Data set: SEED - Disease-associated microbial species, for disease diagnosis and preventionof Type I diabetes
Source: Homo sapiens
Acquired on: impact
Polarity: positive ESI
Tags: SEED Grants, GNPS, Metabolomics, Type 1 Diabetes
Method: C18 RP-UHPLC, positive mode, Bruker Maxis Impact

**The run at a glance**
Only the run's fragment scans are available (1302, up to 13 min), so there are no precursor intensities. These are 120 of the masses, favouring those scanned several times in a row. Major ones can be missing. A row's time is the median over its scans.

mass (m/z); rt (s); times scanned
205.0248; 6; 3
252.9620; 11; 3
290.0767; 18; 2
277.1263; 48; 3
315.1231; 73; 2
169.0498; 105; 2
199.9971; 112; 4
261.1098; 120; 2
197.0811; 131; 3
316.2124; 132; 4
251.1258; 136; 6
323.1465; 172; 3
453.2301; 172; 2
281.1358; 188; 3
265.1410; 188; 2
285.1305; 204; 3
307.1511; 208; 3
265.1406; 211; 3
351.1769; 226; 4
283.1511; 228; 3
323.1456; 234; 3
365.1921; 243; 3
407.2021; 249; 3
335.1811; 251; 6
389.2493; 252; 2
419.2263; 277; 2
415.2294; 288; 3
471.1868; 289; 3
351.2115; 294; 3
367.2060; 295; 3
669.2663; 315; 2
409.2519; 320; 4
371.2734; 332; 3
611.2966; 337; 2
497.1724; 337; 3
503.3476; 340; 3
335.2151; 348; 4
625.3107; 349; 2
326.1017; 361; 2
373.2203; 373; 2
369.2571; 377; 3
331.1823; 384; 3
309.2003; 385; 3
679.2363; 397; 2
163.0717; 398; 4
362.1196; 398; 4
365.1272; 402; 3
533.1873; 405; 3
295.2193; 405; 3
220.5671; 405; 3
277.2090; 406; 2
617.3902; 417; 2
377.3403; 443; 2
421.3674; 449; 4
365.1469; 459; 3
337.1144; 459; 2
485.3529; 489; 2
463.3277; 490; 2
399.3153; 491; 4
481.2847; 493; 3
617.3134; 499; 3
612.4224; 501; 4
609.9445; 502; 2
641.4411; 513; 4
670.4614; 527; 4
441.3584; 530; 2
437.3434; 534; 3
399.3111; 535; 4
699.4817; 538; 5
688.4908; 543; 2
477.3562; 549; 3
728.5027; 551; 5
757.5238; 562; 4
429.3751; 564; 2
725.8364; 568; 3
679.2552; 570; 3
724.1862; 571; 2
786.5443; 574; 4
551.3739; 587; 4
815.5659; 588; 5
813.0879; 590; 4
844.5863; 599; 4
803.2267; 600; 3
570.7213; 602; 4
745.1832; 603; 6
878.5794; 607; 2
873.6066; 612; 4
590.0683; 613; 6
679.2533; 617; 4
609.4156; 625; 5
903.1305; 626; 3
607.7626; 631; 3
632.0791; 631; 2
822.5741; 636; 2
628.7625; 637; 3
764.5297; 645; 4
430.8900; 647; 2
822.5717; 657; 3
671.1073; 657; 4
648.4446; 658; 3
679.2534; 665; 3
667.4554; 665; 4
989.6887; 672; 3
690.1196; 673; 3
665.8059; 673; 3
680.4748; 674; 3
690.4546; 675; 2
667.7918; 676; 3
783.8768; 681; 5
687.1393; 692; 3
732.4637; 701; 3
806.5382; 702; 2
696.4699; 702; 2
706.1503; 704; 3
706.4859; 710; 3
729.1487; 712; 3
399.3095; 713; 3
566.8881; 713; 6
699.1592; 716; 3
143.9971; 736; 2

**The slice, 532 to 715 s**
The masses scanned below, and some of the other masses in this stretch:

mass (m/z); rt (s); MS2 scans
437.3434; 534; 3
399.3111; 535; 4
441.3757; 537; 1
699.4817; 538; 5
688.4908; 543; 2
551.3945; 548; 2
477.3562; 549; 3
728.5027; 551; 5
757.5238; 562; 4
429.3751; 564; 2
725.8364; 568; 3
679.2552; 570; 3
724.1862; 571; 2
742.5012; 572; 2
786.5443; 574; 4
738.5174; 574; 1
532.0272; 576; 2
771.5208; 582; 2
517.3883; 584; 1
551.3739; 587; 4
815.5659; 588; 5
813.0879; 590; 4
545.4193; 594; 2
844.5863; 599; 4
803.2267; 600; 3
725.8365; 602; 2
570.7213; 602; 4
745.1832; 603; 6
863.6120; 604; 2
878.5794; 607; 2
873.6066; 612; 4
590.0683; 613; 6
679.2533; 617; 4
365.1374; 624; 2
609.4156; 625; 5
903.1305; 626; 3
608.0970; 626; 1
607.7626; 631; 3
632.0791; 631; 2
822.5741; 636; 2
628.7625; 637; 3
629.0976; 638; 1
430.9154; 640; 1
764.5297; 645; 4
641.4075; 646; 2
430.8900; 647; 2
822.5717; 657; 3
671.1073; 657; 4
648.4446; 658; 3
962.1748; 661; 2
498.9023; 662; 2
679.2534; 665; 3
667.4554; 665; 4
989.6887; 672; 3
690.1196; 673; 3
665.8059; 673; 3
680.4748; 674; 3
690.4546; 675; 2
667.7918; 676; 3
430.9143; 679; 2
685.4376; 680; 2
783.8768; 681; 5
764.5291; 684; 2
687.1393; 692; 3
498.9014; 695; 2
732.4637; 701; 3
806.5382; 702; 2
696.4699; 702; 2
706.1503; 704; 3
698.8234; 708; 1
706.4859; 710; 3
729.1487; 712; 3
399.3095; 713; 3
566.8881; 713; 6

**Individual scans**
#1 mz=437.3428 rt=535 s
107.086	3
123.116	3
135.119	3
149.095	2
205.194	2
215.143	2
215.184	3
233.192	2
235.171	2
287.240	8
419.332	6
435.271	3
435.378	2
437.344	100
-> Best ion formula, uncertain: C30H45O2+. Estimated probability 0.83.
Annotated peaks: m/z 107.086 C8H11+; m/z 123.116 C9H15+; m/z 149.095 C10H13O+; m/z 205.194 C15H25+; m/z 215.143 C15H19O+; m/z 233.192 C16H25O+; m/z 235.171 C15H23O2+; m/z 287.240 C20H31O+ (C10H14O lost); m/z 419.332 C30H43O+ (H2O lost); m/z 437.344 C30H45O2+ precursor

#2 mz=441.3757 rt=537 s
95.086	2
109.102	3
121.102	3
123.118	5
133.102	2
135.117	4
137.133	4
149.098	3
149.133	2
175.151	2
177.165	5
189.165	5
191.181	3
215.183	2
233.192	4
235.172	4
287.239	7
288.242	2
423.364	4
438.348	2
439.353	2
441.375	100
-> C30H48O2, [M+H]+: 11-oxo-alpha-amyrin or an isomer (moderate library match). CC1C(C)CCC2(C)CCC3(C)C(=CC(=O)C4C5(C)CCC(O)C(C)(C)C5CCC43C)C12.
Annotated peaks: m/z 95.086 C7H11+; m/z 109.102 C8H13+; m/z 121.102 C9H13+; m/z 123.118 C9H15+; m/z 133.102 C10H13+; m/z 135.117 C10H15+; m/z 137.133 C10H17+; m/z 149.098 C10H13O+; m/z 149.133 C11H17+; m/z 177.165 C13H21+; m/z 189.165 C14H21+; m/z 191.181 C14H23+; m/z 233.192 C16H25O+; m/z 235.172 C15H23O2+; m/z 287.239 C20H31O+ (C10H18O lost); m/z 423.364 C30H47O+ (H2O lost); m/z 441.375 C30H49O2+ precursor

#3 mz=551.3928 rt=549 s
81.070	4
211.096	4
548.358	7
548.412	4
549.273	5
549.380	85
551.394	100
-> Best ion formula, uncertain: C30H56NaO7+. A better scan would help confirm this.

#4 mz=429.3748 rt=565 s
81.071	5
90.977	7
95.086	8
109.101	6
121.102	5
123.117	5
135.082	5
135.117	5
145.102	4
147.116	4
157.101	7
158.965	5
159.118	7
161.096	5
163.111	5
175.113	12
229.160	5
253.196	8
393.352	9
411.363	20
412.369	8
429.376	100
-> Likely formula C29H48O2 ([M+H]+, ion C29H49O2+). Estimated probability 0.73. Class: Steroids and steroid derivatives.
Annotated peaks: m/z 81.071 C6H9+; m/z 95.086 C7H11+; m/z 109.101 C8H13+; m/z 121.102 C9H13+; m/z 123.117 C9H15+; m/z 135.082 C9H11O+; m/z 135.117 C10H15+; m/z 145.102 C11H13+; m/z 147.116 C11H15+; m/z 157.101 C12H13+; m/z 159.118 C12H15+; m/z 161.096 C11H13O+; m/z 163.111 C11H15O+; m/z 175.113 C12H15O+; m/z 229.160 C16H21O+; m/z 393.352 C29H45+ (2 H2O lost); m/z 411.363 C29H47O+ (H2O lost); m/z 429.376 C29H49O2+ precursor
Candidates for C29H48O2 [M+H]+, with the chance of each: CCC(CCC(C)C1CCC2C3C(=O)C=C4CC(O)CCC4(C)C3CCC12C)C(C)C 0.30; 6alpha-hydroxystigmast-4-en-3-one, CCC(CCC(C)C1CCC2C3CC(O)C4=CC(=O)CCC4(C)C3CCC12C)C(C)C 0.17; CCC(CCC(C)C1CCC2C3C(C=O)=C4CC(O)CCC4(C)C3CCC12C)C(C)C 0.10; 1alpha-Hydroxyvitamin D5, C=C1C(=CC=C2CCCC3(C)C2CCC3C(C)CCC(CC)C(C)C)CC(O)CC1O 0.06; not listed 0.37

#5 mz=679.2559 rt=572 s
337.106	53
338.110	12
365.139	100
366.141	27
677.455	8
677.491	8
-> Candidate ion formulas, none certain: C31H44NaO15+, score 0.09. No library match.

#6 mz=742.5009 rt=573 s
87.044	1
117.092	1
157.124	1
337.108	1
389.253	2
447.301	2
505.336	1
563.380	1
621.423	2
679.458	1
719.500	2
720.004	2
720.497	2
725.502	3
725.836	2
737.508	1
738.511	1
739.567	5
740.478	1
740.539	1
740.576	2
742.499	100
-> Fragments with one fitting formula: 157.124 C9H17O2+, 87.044 C4H7O2+. No formula scored well. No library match.

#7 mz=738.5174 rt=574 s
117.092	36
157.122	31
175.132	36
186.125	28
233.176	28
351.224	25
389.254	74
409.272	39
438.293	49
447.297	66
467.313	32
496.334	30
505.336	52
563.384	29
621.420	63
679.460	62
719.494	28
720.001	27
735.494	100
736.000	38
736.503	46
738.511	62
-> Candidate ion formulas, none certain: C41H72NO10+, score 0.20. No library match.

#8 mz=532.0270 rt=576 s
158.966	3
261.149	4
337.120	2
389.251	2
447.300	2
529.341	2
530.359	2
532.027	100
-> Reads as inorganic or metal-containing ion. A better scan would help confirm this. Estimated probability 0.68.

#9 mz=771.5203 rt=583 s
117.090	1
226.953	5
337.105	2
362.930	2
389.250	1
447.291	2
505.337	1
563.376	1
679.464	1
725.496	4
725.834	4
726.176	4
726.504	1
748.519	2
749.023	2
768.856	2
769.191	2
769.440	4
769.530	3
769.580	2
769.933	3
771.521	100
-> Neutral losses: CH3NO to 726.504. No formula scored well. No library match.

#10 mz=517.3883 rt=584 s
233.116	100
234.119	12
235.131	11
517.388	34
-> Likely formula C30H54O5 ([M+Na]+, ion C30H54NaO5+). A better scan would help confirm this. Estimated probability 0.80.

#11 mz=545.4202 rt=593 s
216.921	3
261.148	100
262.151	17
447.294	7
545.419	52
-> Likely formula C32H58O5 ([M+Na]+, ion C32H58NaO5+). Estimated probability 0.87.
Candidates for C32H58O5 [M+Na]+, with the chance of each: CCCCCCCCCCCCCCCCCC(=O)OC1CCC(C)C23OC(C)C(CC(O)C12C)C3O (in silico) 0.04; CCCCCCCCCCCCCCCCCC(=O)OC1CCC(O)C2CC(=O)OC(C)CCCCC12 (in silico) 0.03; CCCCCCCCCCCCCCCCCOC1OC2OC3(C)CCC4C(C)CCC(C1C)C24OO3 (in silico) 0.03; not listed 0.90

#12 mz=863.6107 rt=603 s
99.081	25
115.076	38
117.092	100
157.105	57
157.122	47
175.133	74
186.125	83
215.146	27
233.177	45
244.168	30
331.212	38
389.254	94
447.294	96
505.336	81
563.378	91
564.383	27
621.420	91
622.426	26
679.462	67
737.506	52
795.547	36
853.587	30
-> Neutral losses: C5H8 to 795.547. No formula scored well. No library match.

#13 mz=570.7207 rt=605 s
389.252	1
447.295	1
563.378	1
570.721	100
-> Reads as inorganic or metal-containing ion. A better scan would help confirm this. Estimated probability 0.72.

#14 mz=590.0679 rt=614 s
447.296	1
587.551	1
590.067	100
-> Reads as inorganic or metal-containing ion. A better scan would help confirm this. Estimated probability 0.78.

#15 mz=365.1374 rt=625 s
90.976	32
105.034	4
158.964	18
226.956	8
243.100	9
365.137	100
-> Best ion formula, uncertain: C20H22NaO5+. A better scan would help confirm this.

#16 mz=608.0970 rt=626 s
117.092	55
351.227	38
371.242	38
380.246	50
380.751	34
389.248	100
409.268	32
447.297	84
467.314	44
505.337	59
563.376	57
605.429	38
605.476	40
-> Reads as inorganic or metal-containing ion. A better scan would help confirm this. Estimated probability 0.75.

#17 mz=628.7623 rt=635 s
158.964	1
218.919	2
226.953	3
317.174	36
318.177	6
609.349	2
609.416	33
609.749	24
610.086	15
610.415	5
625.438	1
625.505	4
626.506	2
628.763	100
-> Reads as inorganic or metal-containing ion. A better scan would help confirm this. Estimated probability 0.76.

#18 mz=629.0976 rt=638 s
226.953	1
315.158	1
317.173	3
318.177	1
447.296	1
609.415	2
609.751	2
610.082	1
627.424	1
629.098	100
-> Reads as inorganic or metal-containing ion. A better scan would help confirm this. Estimated probability 0.65.

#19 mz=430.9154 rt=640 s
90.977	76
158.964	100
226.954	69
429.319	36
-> Reads as salt cluster ion. Estimated probability 0.80.

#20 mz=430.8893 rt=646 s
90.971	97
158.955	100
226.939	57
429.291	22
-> Reads as inorganic or metal-containing ion. Estimated probability 0.80.

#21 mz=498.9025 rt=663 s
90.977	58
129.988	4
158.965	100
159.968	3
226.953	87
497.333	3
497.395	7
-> Reads as salt cluster ion. Estimated probability 0.96.

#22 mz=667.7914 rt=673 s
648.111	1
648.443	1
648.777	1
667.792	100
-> Reads as inorganic or metal-containing ion. A better scan would help confirm this. Estimated probability 0.76.

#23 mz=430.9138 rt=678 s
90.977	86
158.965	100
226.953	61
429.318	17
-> Reads as salt cluster ion. Estimated probability 0.80.

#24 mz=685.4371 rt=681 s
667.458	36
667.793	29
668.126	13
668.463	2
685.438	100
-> Ion formula C42H63NaO4P+; adduct and structure open. Another ion of the same compound would help confirm this.

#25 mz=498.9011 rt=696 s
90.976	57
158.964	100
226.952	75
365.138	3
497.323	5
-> Reads as salt cluster ion. Estimated probability 0.96.

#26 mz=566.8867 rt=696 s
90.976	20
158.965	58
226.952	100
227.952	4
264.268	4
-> Reads as salt cluster ion. Estimated probability 0.80.

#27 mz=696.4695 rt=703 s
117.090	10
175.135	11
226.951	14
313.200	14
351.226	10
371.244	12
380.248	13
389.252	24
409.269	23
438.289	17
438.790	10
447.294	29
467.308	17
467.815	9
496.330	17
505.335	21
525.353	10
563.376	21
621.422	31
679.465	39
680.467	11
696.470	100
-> Candidate ion formulas, none certain: C38H66NO10+, score 0.15. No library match.

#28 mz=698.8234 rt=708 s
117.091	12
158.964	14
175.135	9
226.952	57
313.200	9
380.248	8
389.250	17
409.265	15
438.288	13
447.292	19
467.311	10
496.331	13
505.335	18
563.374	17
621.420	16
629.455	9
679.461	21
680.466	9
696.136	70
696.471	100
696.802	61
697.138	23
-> Reads as inorganic or metal-containing ion. A better scan would help confirm this. Estimated probability 0.56.

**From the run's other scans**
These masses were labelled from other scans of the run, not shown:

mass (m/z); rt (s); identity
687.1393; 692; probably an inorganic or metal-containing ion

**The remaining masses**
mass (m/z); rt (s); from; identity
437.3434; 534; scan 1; tentatively C30H45O2+
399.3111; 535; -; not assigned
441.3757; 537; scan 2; tentatively 11-oxo-alpha-amyrin or an isomer, C30H48O2 [M+H]+
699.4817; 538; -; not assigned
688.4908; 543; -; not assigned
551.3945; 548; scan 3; tentatively C30H56NaO7+
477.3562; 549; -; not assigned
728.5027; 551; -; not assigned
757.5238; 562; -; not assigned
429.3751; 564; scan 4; probably C29H48O2 [M+H]+
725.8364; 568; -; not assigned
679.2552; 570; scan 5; not assigned
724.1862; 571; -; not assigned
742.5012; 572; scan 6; not assigned
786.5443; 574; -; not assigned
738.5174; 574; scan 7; not assigned
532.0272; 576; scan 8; probably an inorganic or metal-containing ion
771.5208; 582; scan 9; not assigned
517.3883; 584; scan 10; probably C30H54O5 [M+Na]+
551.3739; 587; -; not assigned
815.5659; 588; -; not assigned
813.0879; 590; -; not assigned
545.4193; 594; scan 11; probably C32H58O5 [M+Na]+
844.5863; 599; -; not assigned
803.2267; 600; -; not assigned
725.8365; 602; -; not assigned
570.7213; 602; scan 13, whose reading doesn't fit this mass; not assigned
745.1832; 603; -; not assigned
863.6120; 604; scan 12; not assigned
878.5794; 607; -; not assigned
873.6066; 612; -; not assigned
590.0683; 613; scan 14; probably an inorganic or metal-containing ion
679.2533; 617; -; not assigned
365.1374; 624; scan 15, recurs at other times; tentatively C20H22NaO5+ (perhaps background, or a peak's tail)
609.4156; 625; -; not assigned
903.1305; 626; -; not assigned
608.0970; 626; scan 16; probably an inorganic or metal-containing ion
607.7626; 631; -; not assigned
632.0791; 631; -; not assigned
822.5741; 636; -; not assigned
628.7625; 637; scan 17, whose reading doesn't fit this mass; not assigned
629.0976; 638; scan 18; probably an inorganic or metal-containing ion
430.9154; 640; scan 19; probably a salt cluster ion
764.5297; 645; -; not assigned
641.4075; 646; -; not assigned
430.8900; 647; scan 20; probably an inorganic or metal-containing ion
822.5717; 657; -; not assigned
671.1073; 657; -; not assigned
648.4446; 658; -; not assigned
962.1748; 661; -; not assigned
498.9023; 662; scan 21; probably a salt cluster ion
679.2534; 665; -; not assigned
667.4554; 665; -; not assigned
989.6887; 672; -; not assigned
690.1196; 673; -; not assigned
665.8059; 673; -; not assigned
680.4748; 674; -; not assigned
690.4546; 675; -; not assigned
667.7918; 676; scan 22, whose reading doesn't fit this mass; not assigned
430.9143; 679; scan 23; probably a salt cluster ion
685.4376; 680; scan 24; probably C42H63NaO4P+
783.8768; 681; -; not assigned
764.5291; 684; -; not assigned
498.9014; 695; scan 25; probably a salt cluster ion
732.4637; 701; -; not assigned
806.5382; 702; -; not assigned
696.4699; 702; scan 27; not assigned
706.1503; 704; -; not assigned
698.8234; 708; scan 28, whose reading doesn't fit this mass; not assigned
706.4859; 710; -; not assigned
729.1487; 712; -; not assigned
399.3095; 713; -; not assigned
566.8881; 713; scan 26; probably a salt cluster ion